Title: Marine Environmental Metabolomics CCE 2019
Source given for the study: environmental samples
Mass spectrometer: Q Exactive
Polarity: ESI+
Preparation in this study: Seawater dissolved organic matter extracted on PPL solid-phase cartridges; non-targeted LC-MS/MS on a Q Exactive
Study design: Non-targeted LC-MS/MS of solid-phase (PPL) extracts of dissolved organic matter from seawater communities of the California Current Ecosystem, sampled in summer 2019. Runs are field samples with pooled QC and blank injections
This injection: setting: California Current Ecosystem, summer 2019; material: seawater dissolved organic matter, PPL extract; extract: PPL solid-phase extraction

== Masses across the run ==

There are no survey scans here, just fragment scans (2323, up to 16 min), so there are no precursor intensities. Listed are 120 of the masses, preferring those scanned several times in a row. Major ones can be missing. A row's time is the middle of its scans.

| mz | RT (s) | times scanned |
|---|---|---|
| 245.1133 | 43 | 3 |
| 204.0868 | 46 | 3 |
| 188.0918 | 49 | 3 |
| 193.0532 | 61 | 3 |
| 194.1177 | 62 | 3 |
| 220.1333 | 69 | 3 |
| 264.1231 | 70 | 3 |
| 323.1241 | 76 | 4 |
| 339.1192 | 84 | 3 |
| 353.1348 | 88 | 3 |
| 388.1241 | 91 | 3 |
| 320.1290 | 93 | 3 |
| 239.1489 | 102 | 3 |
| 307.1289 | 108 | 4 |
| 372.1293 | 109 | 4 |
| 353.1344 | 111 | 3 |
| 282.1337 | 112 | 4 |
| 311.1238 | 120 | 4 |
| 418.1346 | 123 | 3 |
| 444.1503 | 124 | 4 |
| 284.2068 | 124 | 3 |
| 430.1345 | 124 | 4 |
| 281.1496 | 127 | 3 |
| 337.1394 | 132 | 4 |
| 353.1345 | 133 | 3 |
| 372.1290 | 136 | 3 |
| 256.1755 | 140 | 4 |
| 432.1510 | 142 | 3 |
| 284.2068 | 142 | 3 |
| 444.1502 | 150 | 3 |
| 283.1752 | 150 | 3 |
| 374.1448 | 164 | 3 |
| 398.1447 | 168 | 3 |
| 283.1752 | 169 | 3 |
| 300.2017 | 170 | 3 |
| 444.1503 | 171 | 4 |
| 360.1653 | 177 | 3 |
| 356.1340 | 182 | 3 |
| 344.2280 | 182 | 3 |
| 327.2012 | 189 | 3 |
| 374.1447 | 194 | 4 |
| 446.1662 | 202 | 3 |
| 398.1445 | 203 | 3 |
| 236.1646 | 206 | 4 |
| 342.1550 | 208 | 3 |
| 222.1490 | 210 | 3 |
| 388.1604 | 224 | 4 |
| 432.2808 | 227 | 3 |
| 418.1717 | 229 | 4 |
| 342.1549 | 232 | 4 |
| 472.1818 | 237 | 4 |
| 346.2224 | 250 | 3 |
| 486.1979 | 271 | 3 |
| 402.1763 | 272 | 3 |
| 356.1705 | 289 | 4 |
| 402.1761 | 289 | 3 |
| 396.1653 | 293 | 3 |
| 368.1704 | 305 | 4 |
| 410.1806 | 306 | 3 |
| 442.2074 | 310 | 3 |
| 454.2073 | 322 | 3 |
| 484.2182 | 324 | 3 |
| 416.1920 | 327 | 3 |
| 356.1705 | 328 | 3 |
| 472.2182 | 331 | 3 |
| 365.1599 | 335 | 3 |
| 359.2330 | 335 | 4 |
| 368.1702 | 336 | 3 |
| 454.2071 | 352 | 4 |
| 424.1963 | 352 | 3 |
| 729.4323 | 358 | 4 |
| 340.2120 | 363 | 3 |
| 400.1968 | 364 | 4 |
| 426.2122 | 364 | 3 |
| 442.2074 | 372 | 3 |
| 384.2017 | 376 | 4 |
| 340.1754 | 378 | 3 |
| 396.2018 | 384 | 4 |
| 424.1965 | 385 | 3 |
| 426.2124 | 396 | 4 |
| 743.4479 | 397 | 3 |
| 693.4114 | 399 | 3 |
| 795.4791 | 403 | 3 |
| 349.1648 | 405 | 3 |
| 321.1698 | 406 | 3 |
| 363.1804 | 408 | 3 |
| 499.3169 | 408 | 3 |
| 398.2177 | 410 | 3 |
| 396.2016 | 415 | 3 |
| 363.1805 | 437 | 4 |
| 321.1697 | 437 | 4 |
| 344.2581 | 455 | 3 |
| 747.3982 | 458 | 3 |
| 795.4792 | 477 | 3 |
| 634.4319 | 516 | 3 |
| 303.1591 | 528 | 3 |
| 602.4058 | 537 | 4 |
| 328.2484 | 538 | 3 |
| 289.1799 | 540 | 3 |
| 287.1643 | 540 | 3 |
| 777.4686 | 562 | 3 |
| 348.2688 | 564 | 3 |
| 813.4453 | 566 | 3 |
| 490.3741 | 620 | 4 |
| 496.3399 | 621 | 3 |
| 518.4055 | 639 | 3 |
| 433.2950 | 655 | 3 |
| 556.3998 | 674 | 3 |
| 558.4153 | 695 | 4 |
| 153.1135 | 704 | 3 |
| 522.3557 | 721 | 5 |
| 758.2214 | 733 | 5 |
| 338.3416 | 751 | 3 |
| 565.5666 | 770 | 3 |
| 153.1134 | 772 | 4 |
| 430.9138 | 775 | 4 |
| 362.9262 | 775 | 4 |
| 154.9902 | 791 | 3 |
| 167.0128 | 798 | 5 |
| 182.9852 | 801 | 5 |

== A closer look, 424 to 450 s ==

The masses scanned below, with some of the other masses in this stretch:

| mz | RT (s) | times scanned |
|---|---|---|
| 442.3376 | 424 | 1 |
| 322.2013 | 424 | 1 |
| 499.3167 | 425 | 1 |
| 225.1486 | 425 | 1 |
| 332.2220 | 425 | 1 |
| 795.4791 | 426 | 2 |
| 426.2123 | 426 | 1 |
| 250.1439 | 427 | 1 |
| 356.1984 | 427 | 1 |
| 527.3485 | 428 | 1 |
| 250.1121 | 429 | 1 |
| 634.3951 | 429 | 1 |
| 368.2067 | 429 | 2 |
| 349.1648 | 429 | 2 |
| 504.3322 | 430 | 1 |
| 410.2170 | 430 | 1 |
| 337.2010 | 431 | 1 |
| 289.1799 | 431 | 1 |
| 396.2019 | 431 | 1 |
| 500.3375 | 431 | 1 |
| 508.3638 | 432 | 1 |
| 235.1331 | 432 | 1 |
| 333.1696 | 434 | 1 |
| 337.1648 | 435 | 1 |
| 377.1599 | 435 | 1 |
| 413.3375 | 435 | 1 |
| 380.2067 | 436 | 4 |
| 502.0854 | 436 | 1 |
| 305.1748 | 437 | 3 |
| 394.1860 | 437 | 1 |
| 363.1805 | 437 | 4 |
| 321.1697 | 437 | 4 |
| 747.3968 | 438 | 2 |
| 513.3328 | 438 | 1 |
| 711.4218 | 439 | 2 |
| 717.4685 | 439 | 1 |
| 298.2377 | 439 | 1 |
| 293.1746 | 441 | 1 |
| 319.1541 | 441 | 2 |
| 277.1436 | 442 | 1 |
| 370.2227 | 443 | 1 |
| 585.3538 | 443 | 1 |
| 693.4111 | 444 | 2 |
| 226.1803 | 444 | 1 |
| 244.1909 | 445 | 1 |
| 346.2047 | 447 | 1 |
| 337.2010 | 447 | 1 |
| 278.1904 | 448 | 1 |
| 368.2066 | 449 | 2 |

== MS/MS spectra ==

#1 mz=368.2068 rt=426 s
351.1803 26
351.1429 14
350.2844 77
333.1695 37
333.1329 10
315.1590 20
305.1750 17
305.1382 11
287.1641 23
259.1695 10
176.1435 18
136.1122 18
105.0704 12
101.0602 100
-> C19H30NO6+; most likely C19H26O6 as [M+NH4]+. No structure assigned.
Peaks:
  351.1803 C19H27O6+ (loss of NH3)
  333.1695 C19H25O5+ (loss of H2O + NH3)
  315.1590 C19H23O4+ (loss of 2 H2O + NH3)
  305.1750 C18H25O4+ (loss of CH5NO2)
  305.1382 C17H21O5+
  287.1641 C18H23O3+
  259.1695 C17H23O2+ (loss of C2H7NO4)
  176.1435 C12H18N+ (loss of C7H12O6)
  105.0704 C8H9+
  101.0602 C5H9O2+

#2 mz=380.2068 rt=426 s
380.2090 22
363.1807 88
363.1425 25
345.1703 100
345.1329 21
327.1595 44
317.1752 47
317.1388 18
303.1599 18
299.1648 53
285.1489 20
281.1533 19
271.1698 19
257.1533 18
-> C20H30NO6+; most likely C20H26O6 as [M+NH4]+. No structure assigned.
Peaks:
  380.2090 C20H30NO6+ precursor
  363.1807 C20H27O6+ (loss of NH3)
  345.1703 C20H25O5+ (loss of H2O + NH3)
  327.1595 C20H23O4+ (loss of 2 H2O + NH3)
  317.1752 C19H25O4+ (loss of CH5NO2)
  317.1388 C18H21O5+
  303.1599 C18H23O4+ (loss of C2H7NO2)
  299.1648 C19H23O3+
  285.1489 C18H21O3+
  271.1698 C18H23O2+ (loss of C2H7NO4)
  257.1533 C17H21O2+ (loss of C3H9NO4)

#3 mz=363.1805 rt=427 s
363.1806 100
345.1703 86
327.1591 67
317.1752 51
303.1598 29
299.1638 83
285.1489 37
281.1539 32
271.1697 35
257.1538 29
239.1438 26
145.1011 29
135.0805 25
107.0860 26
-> C20H27O6+; most likely C20H26O6 as [M+H]+. No structure assigned.
Peaks:
  363.1806 C20H27O6+ precursor
  345.1703 C20H25O5+ (loss of H2O)
  327.1591 C20H23O4+ (loss of 2 H2O)
  317.1752 C19H25O4+ (loss of CH2O2)
  303.1598 C18H23O4+ (loss of C2H4O2)
  285.1489 C18H21O3+ (loss of C2H6O3)
  281.1539 C19H21O2+
  271.1697 C18H23O2+ (loss of C2H4O4)
  257.1538 C17H21O2+ (loss of C3H6O4)
  239.1438 C17H19O+ (loss of C3H8O5)
  135.0805 C9H11O+
  107.0860 C8H11+

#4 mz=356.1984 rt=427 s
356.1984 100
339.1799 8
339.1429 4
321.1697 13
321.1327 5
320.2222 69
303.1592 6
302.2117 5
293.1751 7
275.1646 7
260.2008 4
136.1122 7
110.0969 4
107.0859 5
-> Tentative composition C18H28NO6+. The selected precursor is its M+2 isotope peak.

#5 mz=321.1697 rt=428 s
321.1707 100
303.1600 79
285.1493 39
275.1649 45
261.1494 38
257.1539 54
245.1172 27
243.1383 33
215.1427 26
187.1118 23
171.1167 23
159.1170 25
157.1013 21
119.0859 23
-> The ion is C18H25O5+.
Peaks:
  321.1707 C18H25O5+ precursor
  303.1600 C18H23O4+ (loss of H2O)
  285.1493 C18H21O3+ (loss of 2 H2O)
  275.1649 C17H23O3+ (loss of CH2O2)
  261.1494 C16H21O3+ (loss of C2H4O2)
  257.1539 C17H21O2+ (loss of CH2O2 + H2O)
  245.1172 C15H17O3+ (loss of C3H8O2)
  243.1383 C16H19O2+ (loss of C2H6O3)
  215.1427 C15H19O+ (loss of C3H6O4)
  187.1118 C13H15O+ (loss of C5H10O4)
  171.1167 C13H15+ (loss of C5H10O5)
  159.1170 C12H15+ (loss of C6H10O5)
  157.1013 C12H13+ (loss of C6H12O5)
  119.0859 C9H11+

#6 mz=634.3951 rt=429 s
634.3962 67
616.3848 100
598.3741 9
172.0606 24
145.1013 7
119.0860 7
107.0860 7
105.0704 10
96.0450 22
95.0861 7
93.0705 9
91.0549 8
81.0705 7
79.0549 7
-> The ion is C35H56NO9+.
Peaks:
  634.3962 C35H56NO9+ precursor
  616.3848 C35H54NO8+ (loss of H2O)
  598.3741 C35H52NO7+ (loss of 2 H2O)
  172.0606 C7H10NO4+
  119.0860 C9H11+
  107.0860 C8H11+
  105.0704 C8H9+
  96.0450 C5H6NO+
  95.0861 C7H11+
  93.0705 C7H9+
  91.0549 C7H7+
  81.0705 C6H9+
  79.0549 C6H7+

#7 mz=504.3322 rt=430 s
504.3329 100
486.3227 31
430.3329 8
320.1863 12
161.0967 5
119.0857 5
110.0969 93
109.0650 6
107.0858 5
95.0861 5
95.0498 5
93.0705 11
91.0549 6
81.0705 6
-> The ion is C29H46NO6+.
Peaks:
  504.3329 C29H46NO6+ precursor
  486.3227 C29H44NO5+ (loss of H2O)
  430.3329 C27H44NO3+ (loss of C2H2O3)
  320.1863 C18H26NO4+ (loss of C11H20O2)
  161.0967 C11H13O+
  119.0857 C9H11+
  110.0969 C7H12N+
  109.0650 C7H9O+
  107.0858 C8H11+
  95.0861 C7H11+
  95.0498 C6H7O+
  93.0705 C7H9+
  91.0549 C7H7+
  81.0705 C6H9+

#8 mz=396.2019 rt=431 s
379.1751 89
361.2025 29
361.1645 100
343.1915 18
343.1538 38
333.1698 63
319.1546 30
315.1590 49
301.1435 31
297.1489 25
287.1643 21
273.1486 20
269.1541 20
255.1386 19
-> C20H30NO7+; most likely C20H26O7 as [M+NH4]+. No structure assigned.
Peaks:
  379.1751 C20H27O7+ (loss of NH3)
  361.1645 C20H25O6+ (loss of H2O + NH3)
  343.1538 C20H23O5+ (loss of 2 H2O + NH3)
  333.1698 C19H25O5+ (loss of CH5NO2)
  319.1546 C18H23O5+ (loss of C2H7NO2)
  315.1590 C19H23O4+
  301.1435 C18H21O4+
  297.1489 C19H21O3+
  287.1643 C18H23O3+ (loss of C2H7NO4)
  273.1486 C17H21O3+ (loss of C3H9NO4)
  269.1541 C18H21O2+
  255.1386 C17H19O2+

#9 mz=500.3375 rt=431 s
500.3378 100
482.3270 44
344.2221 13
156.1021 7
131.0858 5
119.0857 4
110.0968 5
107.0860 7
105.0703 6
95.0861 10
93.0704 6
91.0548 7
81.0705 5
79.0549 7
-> The ion is C30H46NO5+.
Peaks:
  500.3378 C30H46NO5+ precursor
  482.3270 C30H44NO4+ (loss of H2O)
  344.2221 C21H30NO3+ (loss of C9H16O2)
  156.1021 C8H14NO2+
  131.0858 C10H11+
  119.0857 C9H11+
  110.0968 C7H12N+
  107.0860 C8H11+
  105.0703 C8H9+
  95.0861 C7H11+
  93.0704 C7H9+
  91.0548 C7H7+
  81.0705 C6H9+
  79.0549 C6H7+

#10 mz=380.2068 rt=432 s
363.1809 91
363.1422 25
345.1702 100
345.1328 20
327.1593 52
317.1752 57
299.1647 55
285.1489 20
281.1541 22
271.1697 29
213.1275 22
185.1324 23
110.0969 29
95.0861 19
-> The ion is C20H30NO6+.
Peaks:
  363.1809 C20H27O6+ (loss of NH3)
  345.1702 C20H25O5+ (loss of H2O + NH3)
  327.1593 C20H23O4+ (loss of 2 H2O + NH3)
  317.1752 C19H25O4+ (loss of CH5NO2)
  299.1647 C19H23O3+
  285.1489 C18H21O3+
  281.1541 C19H21O2+
  271.1697 C18H23O2+ (loss of C2H7NO4)
  213.1275 C15H17O+ (loss of C5H13NO5)
  185.1324 C14H17+ (loss of C6H13NO6)
  95.0861 C7H11+

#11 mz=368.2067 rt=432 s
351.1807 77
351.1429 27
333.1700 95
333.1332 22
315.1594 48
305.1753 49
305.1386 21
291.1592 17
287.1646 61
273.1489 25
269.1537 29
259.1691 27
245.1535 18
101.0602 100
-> C19H30NO6+; most likely C19H26O6 as [M+NH4]+. No structure assigned.
Peaks:
  351.1807 C19H27O6+ (loss of NH3)
  333.1700 C19H25O5+ (loss of H2O + NH3)
  315.1594 C19H23O4+ (loss of 2 H2O + NH3)
  305.1753 C18H25O4+ (loss of CH5NO2)
  305.1386 C17H21O5+
  291.1592 C17H23O4+ (loss of C2H7NO2)
  287.1646 C18H23O3+
  273.1489 C17H21O3+
  269.1537 C18H21O2+
  259.1691 C17H23O2+ (loss of C2H7NO4)
  245.1535 C16H21O2+ (loss of C3H9NO4)
  101.0602 C5H9O2+

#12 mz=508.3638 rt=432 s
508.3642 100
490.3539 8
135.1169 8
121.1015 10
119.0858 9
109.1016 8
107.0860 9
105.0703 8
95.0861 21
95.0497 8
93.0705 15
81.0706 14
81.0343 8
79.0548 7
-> The ion is C29H50NO6+.
Peaks:
  508.3642 C29H50NO6+ precursor
  490.3539 C29H48NO5+ (loss of H2O)
  135.1169 C10H15+
  121.1015 C9H13+
  119.0858 C9H11+
  109.1016 C8H13+
  107.0860 C8H11+
  105.0703 C8H9+
  95.0861 C7H11+
  95.0497 C6H7O+
  93.0705 C7H9+
  81.0706 C6H9+
  81.0343 C5H5O+
  79.0548 C6H7+

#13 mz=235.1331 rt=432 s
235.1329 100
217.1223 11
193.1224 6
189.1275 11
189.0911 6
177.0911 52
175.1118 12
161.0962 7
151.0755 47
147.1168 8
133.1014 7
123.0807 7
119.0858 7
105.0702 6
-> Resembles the [M+H-2H2O]+ spectrum of Dihydroartemisinin (CC1CCC2C(C)C(O)OC3OC4(C)CCC1C32OO4, m/z 249.1485); the precursor differs by -CH2. Ion formula C14H19O3+. The scaffold is a hypothesis.
Peaks:
  235.1329 C14H19O3+ precursor
  217.1223 C14H17O2+ (loss of H2O)
  189.1275 C13H17O+ (loss of CH2O2)
  177.0911 C11H13O2+ (loss of C3H6O)
  175.1118 C12H15O+ (loss of C2H4O2)
  161.0962 C11H13O+ (loss of C3H6O2)
  151.0755 C9H11O2+ (loss of C5H8O)
  147.1168 C11H15+ (loss of C3H4O3)
  123.0807 C8H11O+ (loss of C6H8O2)
  119.0858 C9H11+ (loss of C5H8O3)
  105.0702 C8H9+ (loss of C6H10O3)

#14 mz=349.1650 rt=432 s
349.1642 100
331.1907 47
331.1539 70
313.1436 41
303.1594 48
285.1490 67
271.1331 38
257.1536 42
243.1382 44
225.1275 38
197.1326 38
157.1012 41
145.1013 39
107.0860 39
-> C19H25O6+; most likely C19H24O6 as [M+H]+. No structure assigned.
Peaks:
  349.1642 C19H25O6+ precursor
  331.1539 C19H23O5+ (loss of H2O)
  313.1436 C19H21O4+ (loss of 2 H2O)
  303.1594 C18H23O4+ (loss of CH2O2)
  285.1490 C18H21O3+ (loss of CH2O2 + H2O)
  271.1331 C17H19O3+ (loss of C2H6O3)
  257.1536 C17H21O2+ (loss of C2H4O4)
  243.1382 C16H19O2+ (loss of C3H6O4)
  225.1275 C16H17O+ (loss of C3H8O5)
  197.1326 C15H17+ (loss of C4H8O6)
  157.1012 C12H13+ (loss of C7H12O6)
  107.0860 C8H11+

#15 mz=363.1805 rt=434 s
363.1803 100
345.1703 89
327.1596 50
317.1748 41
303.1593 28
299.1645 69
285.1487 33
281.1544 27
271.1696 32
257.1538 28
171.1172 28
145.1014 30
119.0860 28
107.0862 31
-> The ion is C20H27O6+.
Peaks:
  363.1803 C20H27O6+ precursor
  345.1703 C20H25O5+ (loss of H2O)
  327.1596 C20H23O4+ (loss of 2 H2O)
  317.1748 C19H25O4+ (loss of CH2O2)
  303.1593 C18H23O4+ (loss of C2H4O2)
  299.1645 C19H23O3+ (loss of CH2O2 + H2O)
  285.1487 C18H21O3+ (loss of C2H6O3)
  281.1544 C19H21O2+
  271.1696 C18H23O2+ (loss of C2H4O4)
  257.1538 C17H21O2+ (loss of C3H6O4)
  171.1172 C13H15+ (loss of C7H12O6)
  119.0860 C9H11+
  107.0862 C8H11+

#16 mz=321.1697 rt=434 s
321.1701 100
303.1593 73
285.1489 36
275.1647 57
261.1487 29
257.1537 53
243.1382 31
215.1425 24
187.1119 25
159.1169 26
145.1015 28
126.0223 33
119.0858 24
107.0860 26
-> C18H25O5+; most likely C18H24O5 as [M+H]+. No structure assigned.
Peaks:
  321.1701 C18H25O5+ precursor
  303.1593 C18H23O4+ (loss of H2O)
  285.1489 C18H21O3+ (loss of 2 H2O)
  275.1647 C17H23O3+ (loss of CH2O2)
  261.1487 C16H21O3+ (loss of C2H4O2)
  257.1537 C17H21O2+ (loss of CH2O2 + H2O)
  243.1382 C16H19O2+ (loss of C2H6O3)
  187.1119 C13H15O+ (loss of C5H10O4)
  159.1169 C12H15+ (loss of C6H10O5)
  119.0858 C9H11+
  107.0860 C8H11+

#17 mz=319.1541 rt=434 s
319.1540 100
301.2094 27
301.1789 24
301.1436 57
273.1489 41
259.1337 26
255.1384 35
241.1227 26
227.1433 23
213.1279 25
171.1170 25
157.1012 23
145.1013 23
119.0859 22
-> The ion is C18H23O5+.
Peaks:
  319.1540 C18H23O5+ precursor
  301.1436 C18H21O4+ (loss of H2O)
  273.1489 C17H21O3+ (loss of CH2O2)
  259.1337 C16H19O3+ (loss of C2H4O2)
  255.1384 C17H19O2+ (loss of CH2O2 + H2O)
  241.1227 C16H17O2+ (loss of C2H6O3)
  227.1433 C16H19O+ (loss of C2H4O4)
  213.1279 C15H17O+ (loss of C3H6O4)
  171.1170 C13H15+ (loss of C5H8O5)
  157.1012 C12H13+ (loss of C6H10O5)
  119.0859 C9H11+

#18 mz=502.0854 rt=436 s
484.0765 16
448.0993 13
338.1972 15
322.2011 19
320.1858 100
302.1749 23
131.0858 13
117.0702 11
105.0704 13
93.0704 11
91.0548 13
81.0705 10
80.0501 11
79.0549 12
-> Mass differences fit H2O to 484.0765. Low-mass fragments fit 131.0858 C10H11+, 117.0702 C9H9+, 105.0704 C8H9+, 93.0704 C7H9+, 91.0548 C7H7+, 81.0705 C6H9+, 80.0501 C5H6N+, 79.0549 C6H7+.

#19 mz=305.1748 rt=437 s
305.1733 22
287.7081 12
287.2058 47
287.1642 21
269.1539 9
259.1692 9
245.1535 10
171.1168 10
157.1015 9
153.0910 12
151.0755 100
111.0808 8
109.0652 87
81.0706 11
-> The ion is C18H25O4+.
Peaks:
  305.1733 C18H25O4+ precursor
  287.1642 C18H23O3+ (loss of H2O)
  269.1539 C18H21O2+ (loss of 2 H2O)
  259.1692 C17H23O2+ (loss of CH2O2)
  245.1535 C16H21O2+ (loss of C2H4O2)
  171.1168 C13H15+ (loss of C5H10O4)
  157.1015 C12H13+ (loss of C6H12O4)
  153.0910 C9H13O2+ (loss of C9H12O2)
  151.0755 C9H11O2+ (loss of C9H14O2)
  111.0808 C7H11O+ (loss of C11H14O3)
  109.0652 C7H9O+ (loss of C11H16O3)
  81.0706 C6H9+

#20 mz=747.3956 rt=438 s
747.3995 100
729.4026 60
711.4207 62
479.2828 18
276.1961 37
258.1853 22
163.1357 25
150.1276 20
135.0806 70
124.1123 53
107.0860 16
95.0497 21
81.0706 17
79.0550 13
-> Mass differences fit HCl to 711.4207. Low-mass fragments fit 150.1276 C10H16N+, 135.0806 C9H11O+, 124.1123 C8H14N+, 107.0860 C8H11+, 95.0497 C6H7O+, 81.0706 C6H9+, 79.0550 C6H7+.

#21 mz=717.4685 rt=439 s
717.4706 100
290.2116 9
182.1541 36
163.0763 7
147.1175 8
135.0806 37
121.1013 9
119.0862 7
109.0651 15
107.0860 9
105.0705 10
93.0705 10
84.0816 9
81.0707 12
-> Formula candidates: C40H65N2O9+ 0.66. The first would be C40H64N2O9 as [M+H]+. If C40H65N2O9+: assigned ions: 290.2116 C18H28NO2+, 182.1541 C11H20NO+, 163.0763 C10H11O2+, 147.1175 C11H15+, 135.0806 C9H11O+, 121.1013 C9H13+, 119.0862 C9H11+, 109.0651 C7H9O+, 107.0860 C8H11+, 105.0705 C8H9+, 93.0705 C7H9+, 84.0816 C5H10N+, 81.0707 C6H9+.

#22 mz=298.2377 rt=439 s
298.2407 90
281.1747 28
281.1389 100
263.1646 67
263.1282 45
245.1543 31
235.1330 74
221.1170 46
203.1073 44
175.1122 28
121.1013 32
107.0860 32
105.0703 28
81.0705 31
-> Low-mass fragments fit 121.1013 C9H13+, 107.0860 C8H11+, 81.0705 C6H9+.

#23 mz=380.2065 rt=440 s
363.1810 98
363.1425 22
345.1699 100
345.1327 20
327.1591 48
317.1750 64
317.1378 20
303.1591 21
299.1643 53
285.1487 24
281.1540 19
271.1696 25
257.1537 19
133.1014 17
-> C20H30NO6+; most likely C20H26O6 as [M+NH4]+. No structure assigned.
Peaks:
  363.1810 C20H27O6+ (loss of NH3)
  345.1699 C20H25O5+ (loss of H2O + NH3)
  327.1591 C20H23O4+ (loss of 2 H2O + NH3)
  317.1750 C19H25O4+ (loss of CH5NO2)
  303.1591 C18H23O4+ (loss of C2H7NO2)
  299.1643 C19H23O3+
  285.1487 C18H21O3+
  281.1540 C19H21O2+
  271.1696 C18H23O2+ (loss of C2H7NO4)
  257.1537 C17H21O2+ (loss of C3H9NO4)

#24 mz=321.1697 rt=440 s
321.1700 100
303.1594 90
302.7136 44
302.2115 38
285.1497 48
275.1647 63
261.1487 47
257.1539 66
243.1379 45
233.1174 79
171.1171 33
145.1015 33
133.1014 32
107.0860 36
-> C18H25O5+; most likely C18H24O5 as [M+H]+. No structure assigned.
Peaks:
  321.1700 C18H25O5+ precursor
  303.1594 C18H23O4+ (loss of H2O)
  285.1497 C18H21O3+ (loss of 2 H2O)
  275.1647 C17H23O3+ (loss of CH2O2)
  261.1487 C16H21O3+ (loss of C2H4O2)
  257.1539 C17H21O2+ (loss of CH2O2 + H2O)
  243.1379 C16H19O2+ (loss of C2H6O3)
  233.1174 C14H17O3+ (loss of C4H8O2)
  171.1171 C13H15+ (loss of C5H10O5)
  107.0860 C8H11+

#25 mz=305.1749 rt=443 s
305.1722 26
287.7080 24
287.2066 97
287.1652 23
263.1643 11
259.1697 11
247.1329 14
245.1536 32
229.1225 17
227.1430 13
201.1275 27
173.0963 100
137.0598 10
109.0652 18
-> The ion is C18H25O4+.
Peaks:
  305.1722 C18H25O4+ precursor
  287.1652 C18H23O3+ (loss of H2O)
  263.1643 C16H23O3+ (loss of C2H2O)
  259.1697 C17H23O2+ (loss of CH2O2)
  247.1329 C15H19O3+ (loss of C3H6O)
  245.1536 C16H21O2+ (loss of C2H4O2)
  229.1225 C15H17O2+ (loss of C3H8O2)
  227.1430 C16H19O+ (loss of C2H6O3)
  201.1275 C14H17O+ (loss of C4H8O3)
  173.0963 C12H13O+ (loss of C6H12O3)
  137.0598 C8H9O2+ (loss of C10H16O2)
  109.0652 C7H9O+ (loss of C11H16O3)

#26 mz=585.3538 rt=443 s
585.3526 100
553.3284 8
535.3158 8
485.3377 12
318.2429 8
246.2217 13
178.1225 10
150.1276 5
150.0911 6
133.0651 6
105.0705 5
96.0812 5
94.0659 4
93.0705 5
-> The ion is C33H49N2O7+.
Peaks:
  585.3526 C33H49N2O7+ precursor
  553.3284 C32H45N2O6+ (loss of CH4O)
  485.3377 C29H45N2O4+ (loss of C4H4O3)
  318.2429 C20H32NO2+
  246.2217 C17H28N+
  178.1225 C11H16NO+
  150.1276 C10H16N+
  150.0911 C9H12NO+
  133.0651 C9H9O+
  105.0705 C8H9+
  96.0812 C6H10N+
  94.0659 C6H8N+
  93.0705 C7H9+

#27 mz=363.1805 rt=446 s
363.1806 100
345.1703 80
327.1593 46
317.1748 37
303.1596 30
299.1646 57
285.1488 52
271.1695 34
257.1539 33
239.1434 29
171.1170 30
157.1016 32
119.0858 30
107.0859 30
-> The ion is C20H27O6+.
Peaks:
  363.1806 C20H27O6+ precursor
  345.1703 C20H25O5+ (loss of H2O)
  327.1593 C20H23O4+ (loss of 2 H2O)
  317.1748 C19H25O4+ (loss of CH2O2)
  303.1596 C18H23O4+ (loss of C2H4O2)
  299.1646 C19H23O3+ (loss of CH2O2 + H2O)
  285.1488 C18H21O3+ (loss of C2H6O3)
  271.1695 C18H23O2+ (loss of C2H4O4)
  257.1539 C17H21O2+ (loss of C3H6O4)
  239.1434 C17H19O+ (loss of C3H8O5)
  171.1170 C13H15+ (loss of C7H12O6)
  157.1016 C12H13+
  119.0858 C9H11+
  107.0859 C8H11+

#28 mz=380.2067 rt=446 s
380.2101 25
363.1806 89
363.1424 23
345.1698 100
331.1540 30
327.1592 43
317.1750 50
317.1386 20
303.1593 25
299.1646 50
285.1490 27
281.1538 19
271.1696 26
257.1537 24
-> C20H30NO6+; most likely C20H26O6 as [M+NH4]+. No structure assigned.
Peaks:
  380.2101 C20H30NO6+ precursor
  363.1806 C20H27O6+ (loss of NH3)
  345.1698 C20H25O5+ (loss of H2O + NH3)
  331.1540 C19H23O5+
  327.1592 C20H23O4+ (loss of 2 H2O + NH3)
  317.1750 C19H25O4+ (loss of CH5NO2)
  317.1386 C18H21O5+
  303.1593 C18H23O4+ (loss of C2H7NO2)
  299.1646 C19H23O3+
  285.1490 C18H21O3+
  281.1538 C19H21O2+
  271.1696 C18H23O2+ (loss of C2H7NO4)
  257.1537 C17H21O2+ (loss of C3H9NO4)

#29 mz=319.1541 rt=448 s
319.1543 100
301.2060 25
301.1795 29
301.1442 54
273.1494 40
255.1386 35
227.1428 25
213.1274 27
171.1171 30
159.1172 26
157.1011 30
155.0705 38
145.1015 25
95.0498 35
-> The ion is C18H23O5+.
Peaks:
  319.1543 C18H23O5+ precursor
  301.1442 C18H21O4+ (loss of H2O)
  273.1494 C17H21O3+ (loss of CH2O2)
  255.1386 C17H19O2+ (loss of CH2O2 + H2O)
  227.1428 C16H19O+ (loss of C2H4O4)
  213.1274 C15H17O+ (loss of C3H6O4)
  171.1171 C13H15+ (loss of C5H8O5)
  159.1172 C12H15+ (loss of C6H8O5)
  157.1011 C12H13+ (loss of C6H10O5)
  155.0705 C8H11O3+ (loss of C10H12O2)
  95.0498 C6H7O+

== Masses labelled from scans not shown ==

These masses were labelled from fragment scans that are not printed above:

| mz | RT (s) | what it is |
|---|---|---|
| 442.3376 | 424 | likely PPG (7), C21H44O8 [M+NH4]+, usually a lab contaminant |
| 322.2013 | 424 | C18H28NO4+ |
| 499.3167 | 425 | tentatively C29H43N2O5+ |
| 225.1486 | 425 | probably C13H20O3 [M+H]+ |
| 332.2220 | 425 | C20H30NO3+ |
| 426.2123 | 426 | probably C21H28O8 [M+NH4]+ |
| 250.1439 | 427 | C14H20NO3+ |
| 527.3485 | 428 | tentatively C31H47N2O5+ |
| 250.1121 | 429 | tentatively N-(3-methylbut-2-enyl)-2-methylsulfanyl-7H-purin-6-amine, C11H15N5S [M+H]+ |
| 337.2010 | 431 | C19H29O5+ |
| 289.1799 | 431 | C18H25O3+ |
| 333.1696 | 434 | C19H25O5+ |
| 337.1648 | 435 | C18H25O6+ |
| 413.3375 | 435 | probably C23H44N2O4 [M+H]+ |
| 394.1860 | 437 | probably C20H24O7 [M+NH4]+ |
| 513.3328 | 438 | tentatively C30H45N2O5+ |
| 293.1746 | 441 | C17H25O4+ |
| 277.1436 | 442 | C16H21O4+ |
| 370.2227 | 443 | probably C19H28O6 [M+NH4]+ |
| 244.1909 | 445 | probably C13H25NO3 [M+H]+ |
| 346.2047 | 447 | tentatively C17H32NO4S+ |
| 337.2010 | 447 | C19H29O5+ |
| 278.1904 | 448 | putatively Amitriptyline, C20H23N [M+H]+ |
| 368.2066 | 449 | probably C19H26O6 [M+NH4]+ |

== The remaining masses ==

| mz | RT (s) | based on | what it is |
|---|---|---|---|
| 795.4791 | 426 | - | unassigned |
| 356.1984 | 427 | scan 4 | perhaps an isotope peak of C18H28NO6+ |
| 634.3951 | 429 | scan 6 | C35H56NO9+ |
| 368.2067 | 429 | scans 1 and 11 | probably C19H26O6 [M+NH4]+ |
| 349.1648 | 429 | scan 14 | probably C19H24O6 [M+H]+ |
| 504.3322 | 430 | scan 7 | C29H46NO6+ |
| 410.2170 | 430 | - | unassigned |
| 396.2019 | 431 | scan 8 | probably C20H26O7 [M+NH4]+ |
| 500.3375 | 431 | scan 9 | C30H46NO5+ |
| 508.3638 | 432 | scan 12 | C29H50NO6+ |
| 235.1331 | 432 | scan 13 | C14H19O3+ |
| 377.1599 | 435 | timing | probably [M+H]+ of the molecule that gives 394.1860 (C20H24O7) |
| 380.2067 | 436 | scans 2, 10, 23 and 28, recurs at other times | probably C20H26O6 [M+NH4]+ (perhaps background, or a peak's tail) |
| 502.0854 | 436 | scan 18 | unassigned |
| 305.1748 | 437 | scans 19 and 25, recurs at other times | C18H25O4+ (perhaps background, or a peak's tail) |
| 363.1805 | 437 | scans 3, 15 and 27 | probably C20H26O6 [M+H]+ |
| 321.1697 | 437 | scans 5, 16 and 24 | probably C18H24O5 [M+H]+ |
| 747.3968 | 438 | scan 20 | unassigned |
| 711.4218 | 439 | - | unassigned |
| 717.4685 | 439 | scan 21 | unassigned |
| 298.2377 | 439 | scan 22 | unassigned |
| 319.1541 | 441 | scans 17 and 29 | C18H23O5+ |
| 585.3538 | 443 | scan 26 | C33H49N2O7+ |
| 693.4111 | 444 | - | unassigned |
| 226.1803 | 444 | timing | probably [M+H-H2O]+ of the molecule that gives 244.1909 (C13H25NO3) |

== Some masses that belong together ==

- At 437 s, 2 masses probably come from one molecule, C20H24O7: 394.1860 [M+NH4]+ and 377.1599 [M+H]+.
- At 445 s, 2 masses probably come from one molecule, C13H25NO3: 244.1909 [M+H]+ and 226.1803 [M+H-H2O]+.